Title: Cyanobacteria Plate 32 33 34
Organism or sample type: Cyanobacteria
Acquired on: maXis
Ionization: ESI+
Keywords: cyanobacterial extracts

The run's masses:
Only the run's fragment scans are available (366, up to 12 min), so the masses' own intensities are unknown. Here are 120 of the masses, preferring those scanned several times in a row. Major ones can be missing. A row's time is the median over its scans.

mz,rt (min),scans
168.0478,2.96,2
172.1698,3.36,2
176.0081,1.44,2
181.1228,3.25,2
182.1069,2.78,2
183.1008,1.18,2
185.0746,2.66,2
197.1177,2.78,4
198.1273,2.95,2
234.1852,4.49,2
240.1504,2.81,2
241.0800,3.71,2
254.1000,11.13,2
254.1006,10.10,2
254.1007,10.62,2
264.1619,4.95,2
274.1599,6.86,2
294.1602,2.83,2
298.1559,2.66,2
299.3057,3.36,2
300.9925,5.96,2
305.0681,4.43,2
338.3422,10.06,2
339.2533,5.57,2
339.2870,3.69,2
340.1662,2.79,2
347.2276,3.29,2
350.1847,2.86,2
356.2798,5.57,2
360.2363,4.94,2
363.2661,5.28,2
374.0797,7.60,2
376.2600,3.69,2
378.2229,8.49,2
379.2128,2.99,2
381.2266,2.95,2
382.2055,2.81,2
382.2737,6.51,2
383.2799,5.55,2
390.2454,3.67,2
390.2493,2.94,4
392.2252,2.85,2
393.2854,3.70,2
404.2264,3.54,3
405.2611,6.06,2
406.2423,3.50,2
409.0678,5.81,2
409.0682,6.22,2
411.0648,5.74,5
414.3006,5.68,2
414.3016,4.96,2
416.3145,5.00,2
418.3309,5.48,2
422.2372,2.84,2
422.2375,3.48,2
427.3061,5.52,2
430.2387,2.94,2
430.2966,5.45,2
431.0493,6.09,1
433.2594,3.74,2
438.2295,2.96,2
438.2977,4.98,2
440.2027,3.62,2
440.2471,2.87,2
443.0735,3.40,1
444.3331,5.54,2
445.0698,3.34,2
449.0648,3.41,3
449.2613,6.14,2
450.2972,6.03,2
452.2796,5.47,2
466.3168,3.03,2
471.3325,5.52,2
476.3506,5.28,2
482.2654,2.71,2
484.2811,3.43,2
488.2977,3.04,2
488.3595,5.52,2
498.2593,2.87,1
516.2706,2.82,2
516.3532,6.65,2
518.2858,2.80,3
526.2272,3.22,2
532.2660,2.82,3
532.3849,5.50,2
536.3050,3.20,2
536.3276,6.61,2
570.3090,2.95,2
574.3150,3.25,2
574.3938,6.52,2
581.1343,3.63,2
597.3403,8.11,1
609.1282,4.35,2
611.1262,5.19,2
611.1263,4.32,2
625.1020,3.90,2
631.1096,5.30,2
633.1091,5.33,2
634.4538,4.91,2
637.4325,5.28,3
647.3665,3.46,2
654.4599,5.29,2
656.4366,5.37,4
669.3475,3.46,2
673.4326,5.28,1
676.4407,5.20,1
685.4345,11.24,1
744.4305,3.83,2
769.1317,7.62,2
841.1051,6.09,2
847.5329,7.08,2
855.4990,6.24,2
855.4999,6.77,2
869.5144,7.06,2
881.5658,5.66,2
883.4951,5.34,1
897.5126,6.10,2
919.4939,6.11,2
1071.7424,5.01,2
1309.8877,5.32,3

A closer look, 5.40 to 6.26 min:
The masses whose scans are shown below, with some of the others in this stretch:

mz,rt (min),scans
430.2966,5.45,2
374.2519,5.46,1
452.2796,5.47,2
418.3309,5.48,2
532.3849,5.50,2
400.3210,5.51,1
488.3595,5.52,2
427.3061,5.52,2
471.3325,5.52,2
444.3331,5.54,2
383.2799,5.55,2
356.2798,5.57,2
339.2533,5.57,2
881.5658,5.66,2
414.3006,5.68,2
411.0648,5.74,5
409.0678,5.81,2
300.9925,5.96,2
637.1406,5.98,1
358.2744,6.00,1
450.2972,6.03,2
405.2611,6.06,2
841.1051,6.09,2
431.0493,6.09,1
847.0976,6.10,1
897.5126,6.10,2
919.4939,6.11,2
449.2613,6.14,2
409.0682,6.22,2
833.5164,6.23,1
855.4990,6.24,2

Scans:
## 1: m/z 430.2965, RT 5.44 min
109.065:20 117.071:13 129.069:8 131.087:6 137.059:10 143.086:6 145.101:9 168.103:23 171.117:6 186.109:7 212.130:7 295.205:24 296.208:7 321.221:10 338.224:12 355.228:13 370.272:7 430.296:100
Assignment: Best ion formula, uncertain: C26H40NO4+.
Peaks: m/z 430.296 C26H40NO4+ precursor; m/z 370.272 C24H36NO2+ (loss of C2H4O2); m/z 355.228 C23H31O3+ (loss of C3H9NO); m/z 338.224 C23H30O2+•; m/z 321.221 C23H29O+; m/z 295.205 C21H27O+; m/z 171.117 C13H15+; m/z 168.103 C9H14NO2+; m/z 145.101 C11H13+; m/z 143.086 C11H11+; m/z 137.059 C8H9O2+; m/z 129.069 C10H9+; m/z 117.071 C9H9+; m/z 109.065 C7H9O+

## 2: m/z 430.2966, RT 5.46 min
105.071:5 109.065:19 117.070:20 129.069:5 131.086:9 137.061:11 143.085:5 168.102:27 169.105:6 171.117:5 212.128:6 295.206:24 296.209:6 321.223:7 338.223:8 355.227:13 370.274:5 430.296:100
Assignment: Best ion formula, uncertain: C26H40NO4+.
Peaks: m/z 430.296 C26H40NO4+ precursor; m/z 370.274 C24H36NO2+ (loss of C2H4O2); m/z 355.227 C23H31O3+ (loss of C3H9NO); m/z 338.223 C23H30O2+•; m/z 295.206 C21H27O+; m/z 212.128 C11H18NO3+; m/z 171.117 C13H15+; m/z 168.102 C9H14NO2+; m/z 143.085 C11H11+; m/z 137.061 C8H9O2+; m/z 131.086 C10H11+; m/z 117.070 C9H9+; m/z 109.065 C7H9O+; m/z 105.071 C8H9+

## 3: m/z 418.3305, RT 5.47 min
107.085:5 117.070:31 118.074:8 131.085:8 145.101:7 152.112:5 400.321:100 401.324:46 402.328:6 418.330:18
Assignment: Likely formula C26H43NO3 ([M+H]+, ion C26H44NO3+).
Candidates for C26H43NO3 [M+H]+, with the chance of each: CCCCCC(O)C=CCCCCC(CCN)C(CCc1ccccc1)CC(=O)O: 13%; something else: 87%
Peaks: m/z 418.330 C26H44NO3+ precursor; m/z 400.321 C26H42NO2+ (loss of H2O); m/z 145.101 C11H13+; m/z 131.085 C10H11+; m/z 117.070 C9H9+; m/z 107.085 C8H11+

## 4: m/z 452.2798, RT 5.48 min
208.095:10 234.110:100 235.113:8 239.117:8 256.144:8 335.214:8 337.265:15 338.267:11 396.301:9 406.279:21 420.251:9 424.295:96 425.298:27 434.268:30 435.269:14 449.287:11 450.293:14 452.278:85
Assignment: Mass differences fit H2O to 434.268.

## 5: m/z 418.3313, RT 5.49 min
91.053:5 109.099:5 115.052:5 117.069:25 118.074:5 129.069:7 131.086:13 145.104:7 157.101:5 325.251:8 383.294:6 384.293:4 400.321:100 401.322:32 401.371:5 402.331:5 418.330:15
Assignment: Likely formula C26H43NO3 ([M+H]+, ion C26H44NO3+).
Candidates for C26H43NO3 [M+H]+, with the chance of each: CCCCCC(O)C=CCCCCC(CCN)C(CCc1ccccc1)CC(=O)O: 13%; something else: 87%
Peaks: m/z 418.330 C26H44NO3+ precursor; m/z 400.321 C26H42NO2+ (loss of H2O); m/z 383.294 C26H39O2+ (loss of H2O + NH3); m/z 325.251 C23H33O+; m/z 157.101 C12H13+; m/z 131.086 C10H11+; m/z 129.069 C10H9+; m/z 117.069 C9H9+

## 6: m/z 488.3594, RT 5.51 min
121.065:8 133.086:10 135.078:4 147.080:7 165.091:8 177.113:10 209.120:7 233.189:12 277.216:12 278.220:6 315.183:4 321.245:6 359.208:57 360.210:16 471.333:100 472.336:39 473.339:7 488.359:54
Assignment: [M+NH4]+ of C26H46O7, probably CC(C)(C)CC(C)(C)c1ccc(OCCOCCOCCOCCOCCOCCO)cc1. Likely class: Benzene and substituted derivatives.
Candidates for C26H46O7 [M+NH4]+, with the chance of each: CC(C)(C)CC(C)(C)c1ccc(OCCOCCOCCOCCOCCOCCO)cc1: 75%; something else: 25%
Peaks: m/z 488.359 C26H50NO7+ precursor; m/z 471.333 C26H47O7+ (loss of NH3); m/z 359.208 C18H31O7+ (*c1ccc(OCCOCCOCCOCCOCCOCCO)cc1); m/z 233.189 C16H25O+ (*CCOc1ccc(C(C)(C)CC(C)(C)C)cc1); m/z 165.091 C10H13O2+; m/z 147.080 C10H11O+; m/z 121.065 C8H9O+

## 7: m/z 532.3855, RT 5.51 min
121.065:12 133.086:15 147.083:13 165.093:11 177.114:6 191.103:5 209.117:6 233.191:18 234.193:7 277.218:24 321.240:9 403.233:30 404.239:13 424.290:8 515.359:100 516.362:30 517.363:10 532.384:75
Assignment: [M+NH4]+ of C28H50O8, probably CC(C)(C)CC(C)(C)c1ccc(OCCOCCOCCOCCOCCOCCOCCO)cc1. Likely class: Benzene and substituted derivatives.
Candidates for C28H50O8 [M+NH4]+, with the chance of each: CC(C)(C)CC(C)(C)c1ccc(OCCOCCOCCOCCOCCOCCOCCO)cc1: 76%; CCCCCC(C)(C)c1ccc(OCCOCCOCCOCCOCCOCCOCCO)cc1: 4%; something else: 20%
Peaks: m/z 532.384 C28H54NO8+ precursor; m/z 515.359 C28H51O8+ (loss of NH3); m/z 424.290 C20H42NO8+; m/z 403.233 C20H35O8+ (*c1ccc(OCCOCCOCCOCCOCCOCCOCCO)cc1); m/z 233.191 C16H25O+ (*CCOc1ccc(C(C)(C)CC(C)(C)C)cc1); m/z 209.117 C12H17O3+; m/z 121.065 C8H9O+

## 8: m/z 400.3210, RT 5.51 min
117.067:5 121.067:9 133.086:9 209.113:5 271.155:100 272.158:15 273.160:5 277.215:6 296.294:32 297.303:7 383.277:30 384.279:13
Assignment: Composition C26H42NO2+; not identified further. This ion alone may not settle the call.

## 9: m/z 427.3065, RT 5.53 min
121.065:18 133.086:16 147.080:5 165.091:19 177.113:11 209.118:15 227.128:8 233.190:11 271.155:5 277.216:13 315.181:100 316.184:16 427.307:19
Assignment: [M+H]+ of C24H42O6, probably CC(C)(C)CC(C)(C)c1ccc(OCCOCCOCCOCCOCCO)cc1. Likely class: Benzene and substituted derivatives.
Candidates for C24H42O6 [M+H]+, with the chance of each: CC(C)(C)CC(C)(C)c1ccc(OCCOCCOCCOCCOCCO)cc1: 72%; something else: 28%
Peaks: m/z 427.307 C24H43O6+ precursor; m/z 315.181 C16H27O6+ (*c1ccc(OCCOCCOCCOCCOCCO)cc1); m/z 277.216 C18H29O2+ (*CCOCCOc1ccc(C(C)(C)CC(C)(C)C)cc1); m/z 271.155 C14H23O5+; m/z 233.190 C16H25O+ (*CCOc1ccc(C(C)(C)CC(C)(C)C)cc1); m/z 227.128 C12H19O4+; m/z 209.118 C12H17O3+; m/z 165.091 C10H13O2+; m/z 147.080 C10H11O+; m/z 121.065 C8H9O+

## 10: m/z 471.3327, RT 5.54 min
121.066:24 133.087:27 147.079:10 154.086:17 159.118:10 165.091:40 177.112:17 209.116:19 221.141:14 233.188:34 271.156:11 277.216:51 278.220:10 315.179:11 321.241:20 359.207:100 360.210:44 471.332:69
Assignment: Elutes with scan 6, and the two masses fit one molecule, C26H46O7, as [M+NH4]+ there and [M+H]+ here. [M+H]+ of C26H46O7; best candidate, uncertain: CC(C)(C)CC(C)(C)c1ccc(OCCOCCOCCOCCOCCOCCO)cc1.
Candidates for C26H46O7 [M+H]+, with the chance of each: CC(C)(C)CC(C)(C)c1ccc(OCCOCCOCCOCCOCCOCCO)cc1: 59%; something else: 41%
Peaks: m/z 471.332 C26H47O7+ precursor; m/z 359.207 C18H31O7+; m/z 321.241 C20H33O3+; m/z 315.179 C16H27O6+; m/z 277.216 C18H29O2+; m/z 233.188 C16H25O+; m/z 209.116 C12H17O3+; m/z 165.091 C10H13O2+; m/z 121.066 C8H9O+

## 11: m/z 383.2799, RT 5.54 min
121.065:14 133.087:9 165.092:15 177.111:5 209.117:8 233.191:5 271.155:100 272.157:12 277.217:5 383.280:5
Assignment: [M+H]+ of C22H38O5; best candidate, uncertain: Triton X-45(n=4), CC(C)(C)CC(C)(C)c1ccc(OCCOCCOCCOCCO)cc1. Likely class: Benzene and substituted derivatives.
Candidates for C22H38O5 [M+H]+, with the chance of each: Triton X-45(n=4), CC(C)(C)CC(C)(C)c1ccc(OCCOCCOCCOCCO)cc1: 70%; CCCCCC(C)(C)c1ccc(OCCOCCOCCOCCO)cc1: 4%; something else: 26%
Peaks: m/z 383.280 C22H39O5+ precursor; m/z 277.217 C18H29O2+; m/z 271.155 C14H23O5+; m/z 233.191 C16H25O+; m/z 209.117 C12H17O3+; m/z 165.092 C10H13O2+; m/z 121.065 C8H9O+

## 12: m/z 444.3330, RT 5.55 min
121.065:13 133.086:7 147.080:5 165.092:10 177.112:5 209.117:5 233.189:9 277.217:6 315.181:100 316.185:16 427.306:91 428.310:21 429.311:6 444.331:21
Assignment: Appears at about the same time as scan 9, and the two masses fit one molecule, C24H42O6, as [M+H]+ there and [M+NH4]+ here. [M+NH4]+ of C24H42O6, probably CC(C)(C)CC(C)(C)c1ccc(OCCOCCOCCOCCOCCO)cc1.
Candidates for C24H42O6 [M+NH4]+, with the chance of each: CC(C)(C)CC(C)(C)c1ccc(OCCOCCOCCOCCOCCO)cc1: 75%; CCCCCC(C)(C)c1ccc(OCCOCCOCCOCCOCCO)cc1: 5%; something else: 20%
Peaks: m/z 444.331 C24H46NO6+ precursor; m/z 427.306 C24H43O6+ (loss of NH3); m/z 315.181 C16H27O6+ (*c1ccc(OCCOCCOCCOCCOCCO)cc1); m/z 233.189 C16H25O+ (*CCOc1ccc(C(C)(C)CC(C)(C)C)cc1); m/z 209.117 C12H17O3+; m/z 165.092 C10H13O2+; m/z 147.080 C10H11O+; m/z 121.065 C8H9O+

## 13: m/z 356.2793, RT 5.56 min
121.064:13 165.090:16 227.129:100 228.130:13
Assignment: [M+NH4]+ of C20H34O4; best candidate, uncertain: CC(C)(C)CC(C)(C)c1ccc(OCCOCCOCCO)cc1. Likely class: Benzene and substituted derivatives.
Candidates for C20H34O4 [M+NH4]+, with the chance of each: CC(C)(C)CC(C)(C)c1ccc(OCCOCCOCCO)cc1: 63%; CCCCCC(C)(C)c1ccc(OCCOCCOCCO)cc1: 6%; something else: 31%
Peaks: m/z 227.129 C12H19O4+; m/z 165.090 C10H13O2+; m/z 121.064 C8H9O+

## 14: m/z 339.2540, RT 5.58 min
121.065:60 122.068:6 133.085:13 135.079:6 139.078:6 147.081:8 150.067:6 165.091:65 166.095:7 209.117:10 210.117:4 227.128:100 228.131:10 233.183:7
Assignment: Appears at about the same time as scan 13, and together they fit one molecule, C20H34O4, as [M+NH4]+ there and [M+H]+ here. [M+H]+ of C20H34O4; best candidate, uncertain: CC(C)(C)CC(C)(C)c1ccc(OCCOCCOCCO)cc1.
Candidates for C20H34O4 [M+H]+, with the chance of each: CC(C)(C)CC(C)(C)c1ccc(OCCOCCOCCO)cc1: 67%; CCCCCC(C)(C)c1ccc(OCCOCCOCCO)cc1: 3%; something else: 30%
Peaks: m/z 227.128 C12H19O4+; m/z 209.117 C12H17O3+; m/z 165.091 C10H13O2+; m/z 147.081 C10H11O+; m/z 135.079 C9H11O+; m/z 121.065 C8H9O+

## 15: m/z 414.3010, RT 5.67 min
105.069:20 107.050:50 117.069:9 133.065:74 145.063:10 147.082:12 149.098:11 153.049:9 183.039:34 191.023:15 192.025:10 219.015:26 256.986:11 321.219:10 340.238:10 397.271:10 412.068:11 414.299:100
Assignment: Best ion formula, uncertain: C26H40NO3+.
Peaks: m/z 414.299 C26H40NO3+ precursor; m/z 397.271 C26H37O3+ (loss of NH3); m/z 340.238 C23H32O2+•; m/z 321.219 C23H29O+; m/z 133.065 C9H9O+; m/z 117.069 C9H9+; m/z 107.050 C7H7O+; m/z 105.069 C8H9+

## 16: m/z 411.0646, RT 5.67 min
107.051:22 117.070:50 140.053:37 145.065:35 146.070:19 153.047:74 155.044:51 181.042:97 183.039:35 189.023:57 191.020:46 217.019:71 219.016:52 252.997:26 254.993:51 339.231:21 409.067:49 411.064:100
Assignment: Best ion formula, uncertain: C17H24Cl3N2OS+. The selected precursor is its M+2 isotope peak.

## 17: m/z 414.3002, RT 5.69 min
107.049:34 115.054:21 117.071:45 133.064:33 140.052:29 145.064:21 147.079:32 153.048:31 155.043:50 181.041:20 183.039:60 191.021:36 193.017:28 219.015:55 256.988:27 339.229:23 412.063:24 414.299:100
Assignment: Best ion formula, uncertain: C26H40NO3+.

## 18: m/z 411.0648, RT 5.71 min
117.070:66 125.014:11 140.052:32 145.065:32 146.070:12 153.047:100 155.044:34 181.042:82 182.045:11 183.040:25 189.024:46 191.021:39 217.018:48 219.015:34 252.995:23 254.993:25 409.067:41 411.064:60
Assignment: Small ions: 117.070 C9H9+.

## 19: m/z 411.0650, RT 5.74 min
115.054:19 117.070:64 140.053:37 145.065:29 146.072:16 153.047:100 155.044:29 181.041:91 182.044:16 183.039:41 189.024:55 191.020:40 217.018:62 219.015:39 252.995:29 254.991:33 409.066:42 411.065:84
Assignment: Tentative formulas, best first: C20H15N2O6S+, score 0.14. Small ions: 117.070 C9H9+, 115.054 C9H7+.

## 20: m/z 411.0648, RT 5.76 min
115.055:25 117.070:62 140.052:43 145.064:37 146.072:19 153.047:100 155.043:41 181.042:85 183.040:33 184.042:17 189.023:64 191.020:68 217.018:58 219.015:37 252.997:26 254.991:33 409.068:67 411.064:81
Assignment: Tentative formulas, best first: C20H15N2O6S+, score 0.17. Small ions: 117.070 C9H9+, 115.055 C9H7+.

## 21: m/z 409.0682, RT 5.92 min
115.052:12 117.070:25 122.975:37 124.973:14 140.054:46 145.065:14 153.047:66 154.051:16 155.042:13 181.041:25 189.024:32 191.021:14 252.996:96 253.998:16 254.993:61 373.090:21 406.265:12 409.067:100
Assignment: Tentatively Herbamide B, CC(=CC=CCC(C)C(Cl)(Cl)Cl)C(=O)NC(c1nccs1)C(C)C or a related isomer (C17H23Cl3N2OS, [M+H]+).
Candidates for C17H23Cl3N2OS [M+H]+, with the chance of each: Herbamide B, CC(=CC=CCC(C)C(Cl)(Cl)Cl)C(=O)NC(c1nccs1)C(C)C: 21%; something else: 79%
Peaks: m/z 409.067 C17H24Cl3N2OS+ precursor; m/z 373.090 C17H23Cl2N2OS+ (loss of HCl); m/z 181.041 C10H10ClO+; m/z 153.047 C9H10Cl+; m/z 145.065 C10H9O+; m/z 117.070 C9H9+

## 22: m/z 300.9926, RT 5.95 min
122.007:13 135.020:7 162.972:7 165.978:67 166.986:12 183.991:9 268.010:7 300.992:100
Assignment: Tentative formulas, best first: C10H6FN2O6S+, score 0.77. The first would be C10H5FN2O6S as [M+H]+.

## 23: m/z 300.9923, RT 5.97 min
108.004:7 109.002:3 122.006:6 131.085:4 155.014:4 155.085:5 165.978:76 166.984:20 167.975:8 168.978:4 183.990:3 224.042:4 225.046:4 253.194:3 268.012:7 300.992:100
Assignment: Tentative formulas, best first: C10H6FN2O6S+, score 0.75; C8H10N2NaO5S2+, score 0.11. The first would be C10H5FN2O6S as [M+H]+. If C10H6FN2O6S+: assigned product ions: 165.978 C3HFNO6+, 155.014 C7H4FO3+, 122.006 C6H4NS+, 109.002 C4HN2O2+.

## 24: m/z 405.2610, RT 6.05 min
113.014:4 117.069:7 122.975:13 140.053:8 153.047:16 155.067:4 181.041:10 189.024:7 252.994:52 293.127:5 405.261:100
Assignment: Best ion formula, uncertain: C22H38NaO5+. A better scan would help confirm this.

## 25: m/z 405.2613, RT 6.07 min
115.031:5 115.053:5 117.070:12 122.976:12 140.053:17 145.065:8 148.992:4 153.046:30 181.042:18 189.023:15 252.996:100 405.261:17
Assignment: Best ion formula, uncertain: C22H38NaO5+. A better scan would help confirm this. Much of the strong signal is not assigned to this ion.

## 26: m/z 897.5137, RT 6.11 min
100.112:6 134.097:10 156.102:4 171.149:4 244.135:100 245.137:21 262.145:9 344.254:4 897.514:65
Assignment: Small ions: 134.097 C9H12N+, 100.112 C6H14N+.

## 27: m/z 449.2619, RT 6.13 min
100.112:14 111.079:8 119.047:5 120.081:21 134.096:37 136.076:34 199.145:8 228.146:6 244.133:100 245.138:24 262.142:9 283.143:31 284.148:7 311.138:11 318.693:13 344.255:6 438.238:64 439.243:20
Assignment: Small ions: 134.096 C9H12N+, 120.081 C8H10N+, 100.112 C6H14N+.

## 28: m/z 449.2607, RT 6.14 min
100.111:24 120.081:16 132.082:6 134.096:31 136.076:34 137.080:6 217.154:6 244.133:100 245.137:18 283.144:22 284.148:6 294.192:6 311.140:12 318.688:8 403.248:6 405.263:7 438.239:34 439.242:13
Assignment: Small ions: 136.076 C8H10NO+, 134.096 C9H12N+, 132.082 C9H10N+, 120.081 C8H10N+, 100.111 C6H14N+.

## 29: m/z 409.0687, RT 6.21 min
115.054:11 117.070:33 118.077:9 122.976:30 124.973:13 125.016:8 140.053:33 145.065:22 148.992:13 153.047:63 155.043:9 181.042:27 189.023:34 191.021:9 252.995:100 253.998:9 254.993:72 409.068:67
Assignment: Tentatively Herbamide B, CC(=CC=CCC(C)C(Cl)(Cl)Cl)C(=O)NC(c1nccs1)C(C)C or a related isomer (C17H23Cl3N2OS, [M+H]+).
Candidates for C17H23Cl3N2OS [M+H]+, with the chance of each: Herbamide B, CC(=CC=CCC(C)C(Cl)(Cl)Cl)C(=O)NC(c1nccs1)C(C)C: 21%; something else: 79%
Peaks: m/z 409.068 C17H24Cl3N2OS+ precursor; m/z 189.023 C9H11Cl2+; m/z 181.042 C10H10ClO+; m/z 148.992 C6H7Cl2+; m/z 145.065 C10H9O+; m/z 140.053 C7H10NS+; m/z 122.976 C4H5Cl2+; m/z 117.070 C9H9+; m/z 115.054 C9H7+

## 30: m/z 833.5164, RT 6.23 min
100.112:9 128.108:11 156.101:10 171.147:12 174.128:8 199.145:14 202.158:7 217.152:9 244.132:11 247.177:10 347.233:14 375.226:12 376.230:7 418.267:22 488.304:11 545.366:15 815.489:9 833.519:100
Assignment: Small ions: 174.128 C12H16N+, 128.108 C7H14NO+, 100.112 C6H14N+.

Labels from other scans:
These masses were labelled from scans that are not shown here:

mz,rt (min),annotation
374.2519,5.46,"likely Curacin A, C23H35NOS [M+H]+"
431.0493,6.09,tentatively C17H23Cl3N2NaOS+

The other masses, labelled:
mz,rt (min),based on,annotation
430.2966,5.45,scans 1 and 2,tentatively C26H40NO4+
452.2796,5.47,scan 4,not assigned
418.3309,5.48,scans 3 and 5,probably C26H43NO3 [M+H]+
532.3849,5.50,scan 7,"likely CC(C)(C)CC(C)(C)c1ccc(OCCOCCOCCOCCOCCOCCOCCO)cc1, C28H50O8 [M+NH4]+, usually a lab contaminant"
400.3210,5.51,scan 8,probably C26H42NO2+
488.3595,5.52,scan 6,"likely CC(C)(C)CC(C)(C)c1ccc(OCCOCCOCCOCCOCCOCCO)cc1, C26H46O7 [M+NH4]+, usually a lab contaminant"
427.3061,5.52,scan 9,"likely CC(C)(C)CC(C)(C)c1ccc(OCCOCCOCCOCCOCCO)cc1, C24H42O6 [M+H]+, usually a lab contaminant"
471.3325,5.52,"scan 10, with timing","probably [M+H]+ of the molecule that gives 488.3595 (C26H46O7), usually a lab contaminant"
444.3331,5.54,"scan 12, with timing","probably [M+NH4]+ of the molecule that gives 427.3061 (likely CC(C)(C)CC(C)(C)c1ccc(OCCOCCOCCOCCOCCO)cc1), usually a lab contaminant"
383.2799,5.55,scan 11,"tentatively Triton X-45(n=4), C22H38O5 [M+H]+, usually a lab contaminant"
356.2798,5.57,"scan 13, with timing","probably [M+NH4]+ of the molecule that gives 339.2533 (tentatively CC(C)(C)CC(C)(C)c1ccc(OCCOCCOCCO)cc1), usually a lab contaminant"
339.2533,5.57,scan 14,"tentatively CC(C)(C)CC(C)(C)c1ccc(OCCOCCOCCO)cc1, C20H34O4 [M+H]+, usually a lab contaminant"
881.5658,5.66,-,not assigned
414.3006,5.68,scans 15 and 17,tentatively C26H40NO3+
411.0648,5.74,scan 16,perhaps an isotope peak of C17H24Cl3N2OS+
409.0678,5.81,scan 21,"tentatively Herbamide B or an isomer, C17H23Cl3N2OS [M+H]+"
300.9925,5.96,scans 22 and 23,not assigned
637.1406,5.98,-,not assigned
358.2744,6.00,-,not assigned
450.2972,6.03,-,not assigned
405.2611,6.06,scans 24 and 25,tentatively C22H38NaO5+
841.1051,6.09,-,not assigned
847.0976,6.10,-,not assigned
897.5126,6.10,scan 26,not assigned
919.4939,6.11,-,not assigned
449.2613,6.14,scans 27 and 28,not assigned
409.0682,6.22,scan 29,"tentatively Herbamide B or an isomer, C17H23Cl3N2OS [M+H]+"
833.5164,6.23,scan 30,not assigned
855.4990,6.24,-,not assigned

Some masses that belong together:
- At 5.52 min, 2 masses probably come from one molecule, likely CC(C)(C)CC(C)(C)c1ccc(OCCOCCOCCOCCOCCOCCO)cc1 (C26H46O7), usually a lab contaminant: 488.3595 [M+NH4]+ and 471.3325 [M+H]+.
- At 5.52 min, 2 masses probably come from one molecule, likely CC(C)(C)CC(C)(C)c1ccc(OCCOCCOCCOCCOCCO)cc1 (C24H42O6), usually a lab contaminant: 427.3061 [M+H]+ and 444.3331 [M+NH4]+.
- At 5.57 min, 2 masses probably come from one molecule, tentatively CC(C)(C)CC(C)(C)c1ccc(OCCOCCOCCO)cc1 (C20H34O4), usually a lab contaminant: 339.2533 [M+H]+ and 356.2798 [M+NH4]+.